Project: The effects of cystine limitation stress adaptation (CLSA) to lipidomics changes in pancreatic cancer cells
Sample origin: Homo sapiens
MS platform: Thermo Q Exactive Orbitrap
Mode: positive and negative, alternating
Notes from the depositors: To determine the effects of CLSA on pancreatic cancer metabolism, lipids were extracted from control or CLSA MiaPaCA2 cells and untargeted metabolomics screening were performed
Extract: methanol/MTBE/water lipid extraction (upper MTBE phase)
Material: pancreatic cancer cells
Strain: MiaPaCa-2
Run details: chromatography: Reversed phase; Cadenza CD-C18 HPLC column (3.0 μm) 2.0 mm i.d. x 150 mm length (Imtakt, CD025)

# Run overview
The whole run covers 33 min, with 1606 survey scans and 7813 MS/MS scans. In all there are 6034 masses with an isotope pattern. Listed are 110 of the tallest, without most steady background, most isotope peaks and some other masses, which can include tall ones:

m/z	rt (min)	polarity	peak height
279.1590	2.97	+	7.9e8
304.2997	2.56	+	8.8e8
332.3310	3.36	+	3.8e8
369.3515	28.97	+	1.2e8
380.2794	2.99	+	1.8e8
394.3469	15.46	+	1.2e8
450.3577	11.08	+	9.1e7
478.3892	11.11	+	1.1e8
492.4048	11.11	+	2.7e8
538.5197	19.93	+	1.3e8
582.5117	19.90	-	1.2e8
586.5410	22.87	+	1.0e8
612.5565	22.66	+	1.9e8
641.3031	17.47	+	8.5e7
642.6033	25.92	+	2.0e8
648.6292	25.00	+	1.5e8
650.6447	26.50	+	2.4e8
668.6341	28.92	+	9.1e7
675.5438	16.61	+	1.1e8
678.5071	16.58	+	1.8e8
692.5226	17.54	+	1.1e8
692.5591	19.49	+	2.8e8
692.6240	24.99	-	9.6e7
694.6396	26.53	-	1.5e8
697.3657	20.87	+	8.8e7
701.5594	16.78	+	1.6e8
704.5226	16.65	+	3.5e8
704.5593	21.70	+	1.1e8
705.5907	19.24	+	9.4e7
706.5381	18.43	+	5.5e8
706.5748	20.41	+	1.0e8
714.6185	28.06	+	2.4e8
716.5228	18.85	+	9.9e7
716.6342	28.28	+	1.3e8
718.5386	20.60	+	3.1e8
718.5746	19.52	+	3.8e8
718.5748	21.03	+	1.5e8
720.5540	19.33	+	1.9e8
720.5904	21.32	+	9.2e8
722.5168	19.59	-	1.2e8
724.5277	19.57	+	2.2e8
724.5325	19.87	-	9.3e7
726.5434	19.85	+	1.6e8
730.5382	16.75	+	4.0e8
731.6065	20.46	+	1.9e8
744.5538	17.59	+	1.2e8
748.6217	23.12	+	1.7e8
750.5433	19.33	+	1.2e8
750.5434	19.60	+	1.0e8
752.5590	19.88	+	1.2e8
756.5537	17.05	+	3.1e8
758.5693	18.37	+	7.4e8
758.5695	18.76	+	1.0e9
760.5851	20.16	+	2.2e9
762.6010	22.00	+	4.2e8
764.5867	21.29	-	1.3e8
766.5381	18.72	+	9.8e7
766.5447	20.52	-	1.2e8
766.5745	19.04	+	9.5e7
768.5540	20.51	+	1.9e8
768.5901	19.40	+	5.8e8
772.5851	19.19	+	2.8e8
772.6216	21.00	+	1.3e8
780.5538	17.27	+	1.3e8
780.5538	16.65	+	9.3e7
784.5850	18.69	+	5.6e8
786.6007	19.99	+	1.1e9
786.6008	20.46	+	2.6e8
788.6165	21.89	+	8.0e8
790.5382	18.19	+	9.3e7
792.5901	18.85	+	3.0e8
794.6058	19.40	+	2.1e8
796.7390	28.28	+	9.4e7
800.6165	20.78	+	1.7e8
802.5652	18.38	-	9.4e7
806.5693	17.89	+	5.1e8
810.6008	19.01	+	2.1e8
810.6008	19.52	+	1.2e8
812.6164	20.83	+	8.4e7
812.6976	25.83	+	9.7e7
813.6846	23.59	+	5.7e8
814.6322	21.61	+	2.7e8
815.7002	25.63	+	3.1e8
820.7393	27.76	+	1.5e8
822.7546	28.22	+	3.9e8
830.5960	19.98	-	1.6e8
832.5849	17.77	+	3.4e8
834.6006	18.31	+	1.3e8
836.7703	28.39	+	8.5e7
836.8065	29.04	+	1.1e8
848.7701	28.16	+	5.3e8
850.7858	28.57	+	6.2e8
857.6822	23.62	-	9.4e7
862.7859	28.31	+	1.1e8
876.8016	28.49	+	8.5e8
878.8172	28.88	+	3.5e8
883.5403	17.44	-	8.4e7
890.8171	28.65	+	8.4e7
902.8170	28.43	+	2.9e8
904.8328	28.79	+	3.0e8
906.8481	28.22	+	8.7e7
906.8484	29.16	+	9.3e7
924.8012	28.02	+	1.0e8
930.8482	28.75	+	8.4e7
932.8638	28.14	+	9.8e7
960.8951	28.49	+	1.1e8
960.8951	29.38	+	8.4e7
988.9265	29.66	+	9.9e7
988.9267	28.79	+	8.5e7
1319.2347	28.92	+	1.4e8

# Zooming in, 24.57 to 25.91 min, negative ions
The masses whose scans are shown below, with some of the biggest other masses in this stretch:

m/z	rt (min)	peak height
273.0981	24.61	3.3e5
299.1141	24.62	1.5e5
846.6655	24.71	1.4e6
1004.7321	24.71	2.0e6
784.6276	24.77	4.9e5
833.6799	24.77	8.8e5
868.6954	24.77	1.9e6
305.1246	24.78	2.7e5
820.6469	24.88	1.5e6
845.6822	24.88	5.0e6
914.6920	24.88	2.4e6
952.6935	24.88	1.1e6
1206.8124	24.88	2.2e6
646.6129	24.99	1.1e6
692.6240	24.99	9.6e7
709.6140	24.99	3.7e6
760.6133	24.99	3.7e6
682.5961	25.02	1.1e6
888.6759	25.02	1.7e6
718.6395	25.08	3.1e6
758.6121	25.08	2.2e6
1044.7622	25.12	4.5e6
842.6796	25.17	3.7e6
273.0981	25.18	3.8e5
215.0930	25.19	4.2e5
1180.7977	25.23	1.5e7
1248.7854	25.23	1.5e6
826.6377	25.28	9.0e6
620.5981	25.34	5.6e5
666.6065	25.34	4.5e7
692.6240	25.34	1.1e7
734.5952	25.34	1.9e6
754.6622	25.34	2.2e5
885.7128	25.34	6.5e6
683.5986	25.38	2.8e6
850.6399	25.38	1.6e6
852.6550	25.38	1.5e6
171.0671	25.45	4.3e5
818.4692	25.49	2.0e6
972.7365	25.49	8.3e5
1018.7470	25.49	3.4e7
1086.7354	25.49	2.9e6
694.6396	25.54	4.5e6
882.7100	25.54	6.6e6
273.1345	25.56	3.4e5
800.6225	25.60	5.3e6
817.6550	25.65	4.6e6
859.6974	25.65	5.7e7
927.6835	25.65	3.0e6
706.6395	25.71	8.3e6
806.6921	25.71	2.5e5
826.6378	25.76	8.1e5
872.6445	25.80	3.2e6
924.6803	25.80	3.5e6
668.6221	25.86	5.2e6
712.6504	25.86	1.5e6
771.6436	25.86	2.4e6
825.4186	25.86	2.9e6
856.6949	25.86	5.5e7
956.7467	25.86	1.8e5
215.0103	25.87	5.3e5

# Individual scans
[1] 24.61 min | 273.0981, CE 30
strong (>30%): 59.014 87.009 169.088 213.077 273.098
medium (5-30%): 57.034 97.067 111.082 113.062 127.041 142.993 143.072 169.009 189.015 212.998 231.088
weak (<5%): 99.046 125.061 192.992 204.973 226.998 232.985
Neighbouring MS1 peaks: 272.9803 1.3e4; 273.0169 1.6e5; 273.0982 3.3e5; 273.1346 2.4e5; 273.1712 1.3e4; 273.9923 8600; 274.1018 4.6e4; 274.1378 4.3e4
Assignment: Ion formula C12H17O7-; adduct and structure open.
Annotated peaks: 273.098 = C12H17O7- (precursor); 231.088 = C10H15O6-; 213.077 = C10H13O5-; 169.088 = C9H13O3-; 143.072 = C7H11O3-; 127.041 = C6H7O3-; 113.062 = C6H9O2-; 111.082 = C7H11O-; 97.067 = C6H9O-; 87.009 = C3H3O3-; 59.014 = C2H3O2-; 57.034 = C3H5O-

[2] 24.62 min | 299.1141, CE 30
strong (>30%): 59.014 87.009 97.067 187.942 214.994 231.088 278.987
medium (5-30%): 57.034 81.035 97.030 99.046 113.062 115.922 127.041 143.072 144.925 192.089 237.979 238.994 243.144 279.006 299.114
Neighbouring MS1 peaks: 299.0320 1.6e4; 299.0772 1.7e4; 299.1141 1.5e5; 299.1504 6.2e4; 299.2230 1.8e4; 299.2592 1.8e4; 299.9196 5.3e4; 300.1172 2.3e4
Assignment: Ion formula C14H19O7-; adduct and structure open.
Annotated peaks: 299.114 = C14H19O7- (precursor); 231.088 = C10H15O6-; 143.072 = C7H11O3-; 127.041 = C6H7O3-; 113.062 = C6H9O2-; 99.046 = C5H7O2-; 97.067 = C6H9O-; 97.030 = C5H5O2-; 87.009 = C3H3O3-; 81.035 = C5H5O-; 59.014 = C2H3O2-; 57.034 = C3H5O-

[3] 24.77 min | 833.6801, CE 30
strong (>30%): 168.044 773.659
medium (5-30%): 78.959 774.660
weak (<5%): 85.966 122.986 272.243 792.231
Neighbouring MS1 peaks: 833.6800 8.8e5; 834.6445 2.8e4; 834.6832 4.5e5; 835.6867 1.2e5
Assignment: Lipid SM 40:0;O2 (C45H93N2O6P, [M+HCOO]-); chains and positions are not fixed.
Annotated peaks: 168.044 = C4H11NO4P-; 78.959 = O3P-

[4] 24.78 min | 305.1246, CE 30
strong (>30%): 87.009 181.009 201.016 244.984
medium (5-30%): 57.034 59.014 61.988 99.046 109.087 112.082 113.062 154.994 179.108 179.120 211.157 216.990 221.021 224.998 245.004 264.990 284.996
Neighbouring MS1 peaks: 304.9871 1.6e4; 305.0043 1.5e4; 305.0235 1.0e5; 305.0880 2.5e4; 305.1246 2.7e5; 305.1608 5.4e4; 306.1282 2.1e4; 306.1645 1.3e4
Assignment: Ion formula probably C13H21O8-. This ion alone may not settle the call.

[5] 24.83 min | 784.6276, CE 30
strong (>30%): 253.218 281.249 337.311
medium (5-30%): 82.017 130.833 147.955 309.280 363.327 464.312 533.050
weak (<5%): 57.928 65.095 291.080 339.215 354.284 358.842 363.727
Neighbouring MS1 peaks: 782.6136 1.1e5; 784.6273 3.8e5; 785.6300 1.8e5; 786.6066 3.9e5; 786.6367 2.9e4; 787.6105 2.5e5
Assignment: Ion C45H87NO7P-, likely [M-H]- of C45H88NO7P; structure open.
Annotated peaks: 363.327 = C24H43O2-; 337.311 = C22H41O2-; 309.280 = C20H37O2-; 291.080 = C15H16O4P-; 281.249 = C18H33O2-; 253.218 = C16H29O2-

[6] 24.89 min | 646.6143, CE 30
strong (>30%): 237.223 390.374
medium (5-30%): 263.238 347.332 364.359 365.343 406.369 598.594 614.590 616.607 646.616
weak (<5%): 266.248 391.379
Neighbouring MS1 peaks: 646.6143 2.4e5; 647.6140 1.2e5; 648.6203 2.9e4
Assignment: Ion formula C42H80NO3-; adduct and structure open. Likely class: Sphingolipids.
Annotated peaks: 646.616 = C42H80NO3- (precursor); 616.607 = C41H78NO2-; 614.590 = C41H76NO2-; 598.594 = C41H76NO-; 406.369 = C26H48NO2-; 390.374 = C26H48NO-; 365.343 = C24H45O2-; 364.359 = C24H46NO-; 347.332 = C24H43O-; 266.248 = C17H32NO-; 263.238 = C18H31O-; 237.223 = C16H29O-

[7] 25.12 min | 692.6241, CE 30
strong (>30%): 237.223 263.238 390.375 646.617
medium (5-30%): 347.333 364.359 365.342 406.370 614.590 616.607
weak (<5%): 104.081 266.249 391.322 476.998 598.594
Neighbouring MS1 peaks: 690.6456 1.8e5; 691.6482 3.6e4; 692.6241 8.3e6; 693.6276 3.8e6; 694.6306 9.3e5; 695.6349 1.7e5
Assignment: Ion formula C43H82NO5-; adduct and structure open.
Annotated peaks: 646.617 = C42H80NO3-; 616.607 = C41H78NO2-; 614.590 = C41H76NO2-; 406.370 = C26H48NO2-; 390.375 = C26H48NO-; 365.342 = C24H45O2-; 364.359 = C24H46NO-; 347.333 = C24H43O-; 263.238 = C18H31O-; 237.223 = C16H29O-

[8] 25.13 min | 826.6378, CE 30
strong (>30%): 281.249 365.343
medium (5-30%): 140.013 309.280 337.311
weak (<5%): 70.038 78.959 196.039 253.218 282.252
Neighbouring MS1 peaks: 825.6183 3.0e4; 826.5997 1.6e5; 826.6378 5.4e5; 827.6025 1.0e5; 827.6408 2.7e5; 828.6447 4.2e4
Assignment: [M-H]- of PE 18:1_24:1, C47H90NO8P (rule-based lipid annotation).
Annotated peaks: 365.343 = C24H45O2-; 337.311 = C22H41O2-; 309.280 = C20H37O2-; 281.249 = C18H33O2-; 253.218 = C16H29O2-

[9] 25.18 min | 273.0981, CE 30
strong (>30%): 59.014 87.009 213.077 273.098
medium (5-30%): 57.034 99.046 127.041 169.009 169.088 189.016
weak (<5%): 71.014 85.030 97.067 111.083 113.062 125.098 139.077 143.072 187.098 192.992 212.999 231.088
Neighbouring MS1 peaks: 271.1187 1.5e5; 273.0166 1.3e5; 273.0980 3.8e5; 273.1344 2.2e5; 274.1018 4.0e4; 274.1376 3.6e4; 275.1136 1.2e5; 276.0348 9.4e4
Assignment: Ion formula C12H17O7-; adduct and structure open.
Annotated peaks: 273.098 = C12H17O7- (precursor); 213.077 = C10H13O5-; 169.088 = C9H13O3-; 143.072 = C7H11O3-; 127.041 = C6H7O3-; 99.046 = C5H7O2-; 87.009 = C3H3O3-; 59.014 = C2H3O2-; 57.034 = C3H5O-

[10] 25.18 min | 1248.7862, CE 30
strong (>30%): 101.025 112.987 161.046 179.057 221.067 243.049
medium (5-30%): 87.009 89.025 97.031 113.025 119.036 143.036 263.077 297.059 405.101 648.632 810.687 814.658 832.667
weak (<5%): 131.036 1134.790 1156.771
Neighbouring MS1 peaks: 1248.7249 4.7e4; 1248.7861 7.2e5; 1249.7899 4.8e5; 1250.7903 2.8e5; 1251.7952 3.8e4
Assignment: Ion formula C62H115NNaO22-; adduct and structure open. This ion alone may not settle the call.
Annotated peaks: 810.687 = C48H92NO8-; 405.101 = C14H22NaO12-; 297.059 = C11H14NaO8-; 263.077 = C10H15O8-; 243.049 = C8H12NaO7-; 221.067 = C8H13O7-; 179.057 = C6H11O6-; 161.046 = C6H9O5-; 143.036 = C6H7O4-; 131.036 = C5H7O4-; 119.036 = C4H7O4-; 113.025 = C5H5O3-; 112.987 = C2H2NaO4-; 101.025 = C4H5O3-; 97.031 = C5H5O2-; 89.025 = C3H5O3-; 87.009 = C3H3O3-

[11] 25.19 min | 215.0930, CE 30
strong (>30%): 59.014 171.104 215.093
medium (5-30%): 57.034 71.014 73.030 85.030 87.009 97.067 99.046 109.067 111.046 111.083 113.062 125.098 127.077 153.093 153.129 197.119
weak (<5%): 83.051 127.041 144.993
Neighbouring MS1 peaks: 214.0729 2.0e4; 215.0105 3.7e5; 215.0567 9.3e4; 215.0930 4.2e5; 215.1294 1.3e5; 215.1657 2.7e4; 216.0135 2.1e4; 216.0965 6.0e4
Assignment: Ion formula probably C10H15O5-. The spectrum may be mixed.
Annotated peaks: 215.093 = C10H15O5- (precursor); 171.104 = C9H15O3-; 153.093 = C9H13O2-; 127.077 = C7H11O2-; 127.041 = C6H7O3-; 125.098 = C8H13O-; 113.062 = C6H9O2-; 111.083 = C7H11O-; 109.067 = C7H9O-; 99.046 = C5H7O2-; 97.067 = C6H9O-; 87.009 = C3H3O3-; 85.030 = C4H5O2-; 83.051 = C5H7O-; 73.030 = C3H5O2-; 71.014 = C3H3O2-; 59.014 = C2H3O2-; 57.034 = C3H5O-

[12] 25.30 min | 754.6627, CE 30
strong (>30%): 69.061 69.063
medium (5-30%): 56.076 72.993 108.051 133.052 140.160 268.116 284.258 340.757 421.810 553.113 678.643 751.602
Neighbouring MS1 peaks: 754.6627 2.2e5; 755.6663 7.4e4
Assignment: By mass alone: 133.052 C6H5N4-, 72.993 C2HO3-.

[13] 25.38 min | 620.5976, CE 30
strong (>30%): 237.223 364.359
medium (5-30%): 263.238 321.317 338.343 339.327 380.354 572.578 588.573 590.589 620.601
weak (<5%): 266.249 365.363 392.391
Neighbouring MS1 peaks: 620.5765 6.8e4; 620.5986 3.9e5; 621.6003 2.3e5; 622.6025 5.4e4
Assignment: C40H79NO3, seen as [M-H]-: Cer 40:1;O2.
Annotated peaks: 620.601 = C40H78NO3- (precursor); 590.589 = C39H76NO2-; 588.573 = C39H74NO2-; 572.578 = C39H74NO-; 392.391 = C26H50NO-; 380.354 = C24H46NO2-; 364.359 = C24H46NO-; 339.327 = C22H43O2-; 338.343 = C22H44NO-; 321.317 = C22H41O-; 266.249 = C17H32NO-; 263.238 = C18H31O-; 237.223 = C16H29O-

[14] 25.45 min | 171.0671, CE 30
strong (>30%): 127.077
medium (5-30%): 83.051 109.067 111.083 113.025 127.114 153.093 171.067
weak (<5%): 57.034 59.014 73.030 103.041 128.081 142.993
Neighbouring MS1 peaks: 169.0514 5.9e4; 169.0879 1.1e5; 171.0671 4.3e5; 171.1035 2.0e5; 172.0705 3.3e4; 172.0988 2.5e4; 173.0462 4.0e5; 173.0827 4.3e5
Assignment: Ion C8H11O4-, likely [M-H]- of C8H12O4; structure open.
Annotated peaks: 171.067 = C8H11O4- (precursor); 127.077 = C7H11O2-; 113.025 = C5H5O3-; 109.067 = C7H9O-; 83.051 = C5H7O-; 73.030 = C3H5O2-; 59.014 = C2H3O2-; 57.034 = C3H5O-

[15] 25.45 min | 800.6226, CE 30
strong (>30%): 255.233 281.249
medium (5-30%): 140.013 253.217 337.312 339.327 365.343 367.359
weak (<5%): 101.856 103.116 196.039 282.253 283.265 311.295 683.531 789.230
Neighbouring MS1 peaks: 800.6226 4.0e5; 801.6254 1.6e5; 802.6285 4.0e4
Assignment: Ion C45H87NO8P-, likely [M-H]- of C45H88NO8P; structure open. Likely class: Glycerophospholipids.
Annotated peaks: 367.359 = C24H47O2-; 365.343 = C24H45O2-; 339.327 = C22H43O2-; 337.312 = C22H41O2-; 281.249 = C18H33O2-; 255.233 = C16H31O2-; 253.217 = C16H29O2-; 140.013 = C2H7NO4P-

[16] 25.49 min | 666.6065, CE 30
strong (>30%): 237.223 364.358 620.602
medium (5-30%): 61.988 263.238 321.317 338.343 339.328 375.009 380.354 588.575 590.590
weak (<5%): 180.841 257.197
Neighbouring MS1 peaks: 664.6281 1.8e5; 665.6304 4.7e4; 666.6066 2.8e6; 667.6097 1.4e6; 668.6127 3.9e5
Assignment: Ion formula C41H80NO5-; adduct and structure open. Likely class: Sphingolipids.
Annotated peaks: 620.602 = C40H78NO3-; 590.590 = C39H76NO2-; 588.575 = C39H74NO2-; 380.354 = C24H46NO2-; 364.358 = C24H46NO-; 339.328 = C22H43O2-; 338.343 = C22H44NO-; 321.317 = C22H41O-; 263.238 = C18H31O-; 237.223 = C16H29O-

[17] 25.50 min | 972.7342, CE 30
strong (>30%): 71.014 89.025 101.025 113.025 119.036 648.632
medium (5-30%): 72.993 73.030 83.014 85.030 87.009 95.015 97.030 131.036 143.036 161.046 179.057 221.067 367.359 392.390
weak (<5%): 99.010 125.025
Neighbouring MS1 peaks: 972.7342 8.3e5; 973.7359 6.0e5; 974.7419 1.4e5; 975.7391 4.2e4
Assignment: Ion formula C54H102NO13-; adduct and structure open.
Annotated peaks: 648.632 = C42H82NO3-; 392.390 = C26H50NO-; 367.359 = C24H47O2-; 221.067 = C8H13O7-; 179.057 = C6H11O6-; 161.046 = C6H9O5-; 143.036 = C6H7O4-; 131.036 = C5H7O4-; 119.036 = C4H7O4-; 113.025 = C5H5O3-; 101.025 = C4H5O3-; 99.010 = C4H3O3-; 97.030 = C5H5O2-; 95.015 = C5H3O2-; 89.025 = C3H5O3-; 87.009 = C3H3O3-; 85.030 = C4H5O2-; 83.014 = C4H3O2-; 73.030 = C3H5O2-; 72.993 = C2HO3-; 71.014 = C3H3O2-

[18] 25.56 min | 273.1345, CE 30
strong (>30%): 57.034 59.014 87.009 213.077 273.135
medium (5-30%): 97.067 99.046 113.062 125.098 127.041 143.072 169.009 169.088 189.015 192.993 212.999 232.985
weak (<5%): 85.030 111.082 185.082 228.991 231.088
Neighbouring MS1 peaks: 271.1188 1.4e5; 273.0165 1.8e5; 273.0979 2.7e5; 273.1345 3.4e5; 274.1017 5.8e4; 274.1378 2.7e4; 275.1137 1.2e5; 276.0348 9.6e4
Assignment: Ion formula C13H21O6-; adduct and structure open.
Annotated peaks: 273.135 = C13H21O6- (precursor); 231.088 = C10H15O6-; 213.077 = C10H13O5-; 185.082 = C9H13O4-; 169.088 = C9H13O3-; 143.072 = C7H11O3-; 127.041 = C6H7O3-; 125.098 = C8H13O-; 113.062 = C6H9O2-; 111.082 = C7H11O-; 97.067 = C6H9O-; 87.009 = C3H3O3-; 59.014 = C2H3O2-; 57.034 = C3H5O-

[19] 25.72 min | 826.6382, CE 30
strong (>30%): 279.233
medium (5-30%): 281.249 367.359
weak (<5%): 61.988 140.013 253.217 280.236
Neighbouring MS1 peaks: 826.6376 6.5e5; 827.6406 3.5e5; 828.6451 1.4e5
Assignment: Ion C47H89NO8P-, likely [M-H]- of C47H90NO8P; structure open.
Annotated peaks: 367.359 = C24H47O2-; 281.249 = C18H33O2-; 279.233 = C18H31O2-; 140.013 = C2H7NO4P-

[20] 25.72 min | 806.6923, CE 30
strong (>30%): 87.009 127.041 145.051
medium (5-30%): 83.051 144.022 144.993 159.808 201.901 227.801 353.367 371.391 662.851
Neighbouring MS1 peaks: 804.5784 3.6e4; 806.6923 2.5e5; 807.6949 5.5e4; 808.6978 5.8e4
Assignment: By mass alone: 87.009 C3H3O3-, 83.051 C5H7O-.

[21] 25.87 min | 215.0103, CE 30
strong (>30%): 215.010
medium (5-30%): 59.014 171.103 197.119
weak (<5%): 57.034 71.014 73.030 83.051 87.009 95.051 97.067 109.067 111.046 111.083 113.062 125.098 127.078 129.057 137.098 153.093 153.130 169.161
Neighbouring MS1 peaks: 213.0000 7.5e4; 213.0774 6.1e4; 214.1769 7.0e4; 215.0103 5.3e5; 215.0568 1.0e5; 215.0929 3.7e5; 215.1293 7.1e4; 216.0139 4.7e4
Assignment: By mass alone: 87.009 C3H3O3-, 83.051 C5H7O-, 73.030 C3H5O2-, 71.014 C3H3O2-, 59.014 C2H3O2-, 57.034 C3H5O-. The spectrum may be mixed.

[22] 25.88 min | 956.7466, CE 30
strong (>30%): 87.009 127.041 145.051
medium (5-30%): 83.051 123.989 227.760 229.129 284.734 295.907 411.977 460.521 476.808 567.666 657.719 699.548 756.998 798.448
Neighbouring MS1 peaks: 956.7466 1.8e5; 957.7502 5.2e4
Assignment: By mass alone: 87.009 C3H3O3-, 83.051 C5H7O-.

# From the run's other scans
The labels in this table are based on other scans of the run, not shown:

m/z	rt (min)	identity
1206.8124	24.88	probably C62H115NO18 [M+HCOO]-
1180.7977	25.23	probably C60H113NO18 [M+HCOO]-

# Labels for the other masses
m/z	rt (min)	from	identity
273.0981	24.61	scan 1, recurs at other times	C12H17O7- (perhaps background, or a peak's tail)
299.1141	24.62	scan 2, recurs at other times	C14H19O7- (perhaps background, or a peak's tail)
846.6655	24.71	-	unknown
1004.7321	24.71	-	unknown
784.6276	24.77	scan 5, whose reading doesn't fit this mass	unknown
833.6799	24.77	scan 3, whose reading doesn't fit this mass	unknown
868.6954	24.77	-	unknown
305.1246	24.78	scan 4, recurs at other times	tentatively C13H21O8- (perhaps background, or a peak's tail)
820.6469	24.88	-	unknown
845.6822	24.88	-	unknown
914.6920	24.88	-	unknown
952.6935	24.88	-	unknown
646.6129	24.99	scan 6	C42H80NO3-
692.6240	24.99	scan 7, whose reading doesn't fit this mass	unknown
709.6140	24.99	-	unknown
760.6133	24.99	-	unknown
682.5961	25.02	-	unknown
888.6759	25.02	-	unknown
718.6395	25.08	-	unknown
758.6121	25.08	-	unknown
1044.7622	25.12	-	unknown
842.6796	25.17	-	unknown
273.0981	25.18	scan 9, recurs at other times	C12H17O7- (perhaps background, or a peak's tail)
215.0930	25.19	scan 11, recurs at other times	tentatively C10H15O5- (the spectrum may be mixed) (perhaps background, or a peak's tail)
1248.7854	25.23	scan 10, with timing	probably [M+HCOO+HCOONa]- of the molecule that gives 1180.7977 (C60H113NO18)
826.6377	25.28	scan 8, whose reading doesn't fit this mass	unknown
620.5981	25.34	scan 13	putatively Cer 40:1;O2, C40H79NO3 [M-H]-
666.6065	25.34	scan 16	C41H80NO5-, which with 683.5986 and 734.5952 fits [M+HCOO]- of C40H79NO3
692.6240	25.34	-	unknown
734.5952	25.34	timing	probably [M+HCOO+HCOONa]- of the molecule that gives 666.6065 (C40H79NO3)
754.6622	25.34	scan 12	unknown
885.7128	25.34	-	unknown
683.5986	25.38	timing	probably [M+NO3]- of the molecule that gives 666.6065 (C40H79NO3)
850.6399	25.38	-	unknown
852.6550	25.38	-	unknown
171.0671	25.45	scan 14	probably C8H12O4 [M-H]-
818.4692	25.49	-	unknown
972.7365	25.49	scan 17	C54H102NO13-
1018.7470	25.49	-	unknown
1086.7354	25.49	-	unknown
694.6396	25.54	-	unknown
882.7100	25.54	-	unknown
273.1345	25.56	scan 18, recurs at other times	C13H21O6- (perhaps background, or a peak's tail)
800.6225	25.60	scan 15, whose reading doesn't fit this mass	unknown
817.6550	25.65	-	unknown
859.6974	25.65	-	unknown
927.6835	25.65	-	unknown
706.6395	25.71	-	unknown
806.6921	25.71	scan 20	unknown
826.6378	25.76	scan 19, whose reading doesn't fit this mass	unknown
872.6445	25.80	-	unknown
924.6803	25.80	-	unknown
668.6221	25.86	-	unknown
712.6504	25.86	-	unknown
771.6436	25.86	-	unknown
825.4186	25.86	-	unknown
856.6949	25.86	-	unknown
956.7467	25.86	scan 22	unknown
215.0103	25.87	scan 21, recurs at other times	unknown (perhaps background, or a peak's tail)

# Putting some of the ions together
- At 25.23 min, 2 masses probably come from one molecule, C60H113NO18: 1180.7977 [M+HCOO]- and 1248.7854 [M+HCOO+HCOONa]-.
- At 25.34 min, 3 masses probably come from one molecule, C40H79NO3: 666.6065 [M+HCOO]-, 683.5986 [M+NO3]- and 734.5952 [M+HCOO+HCOONa]-.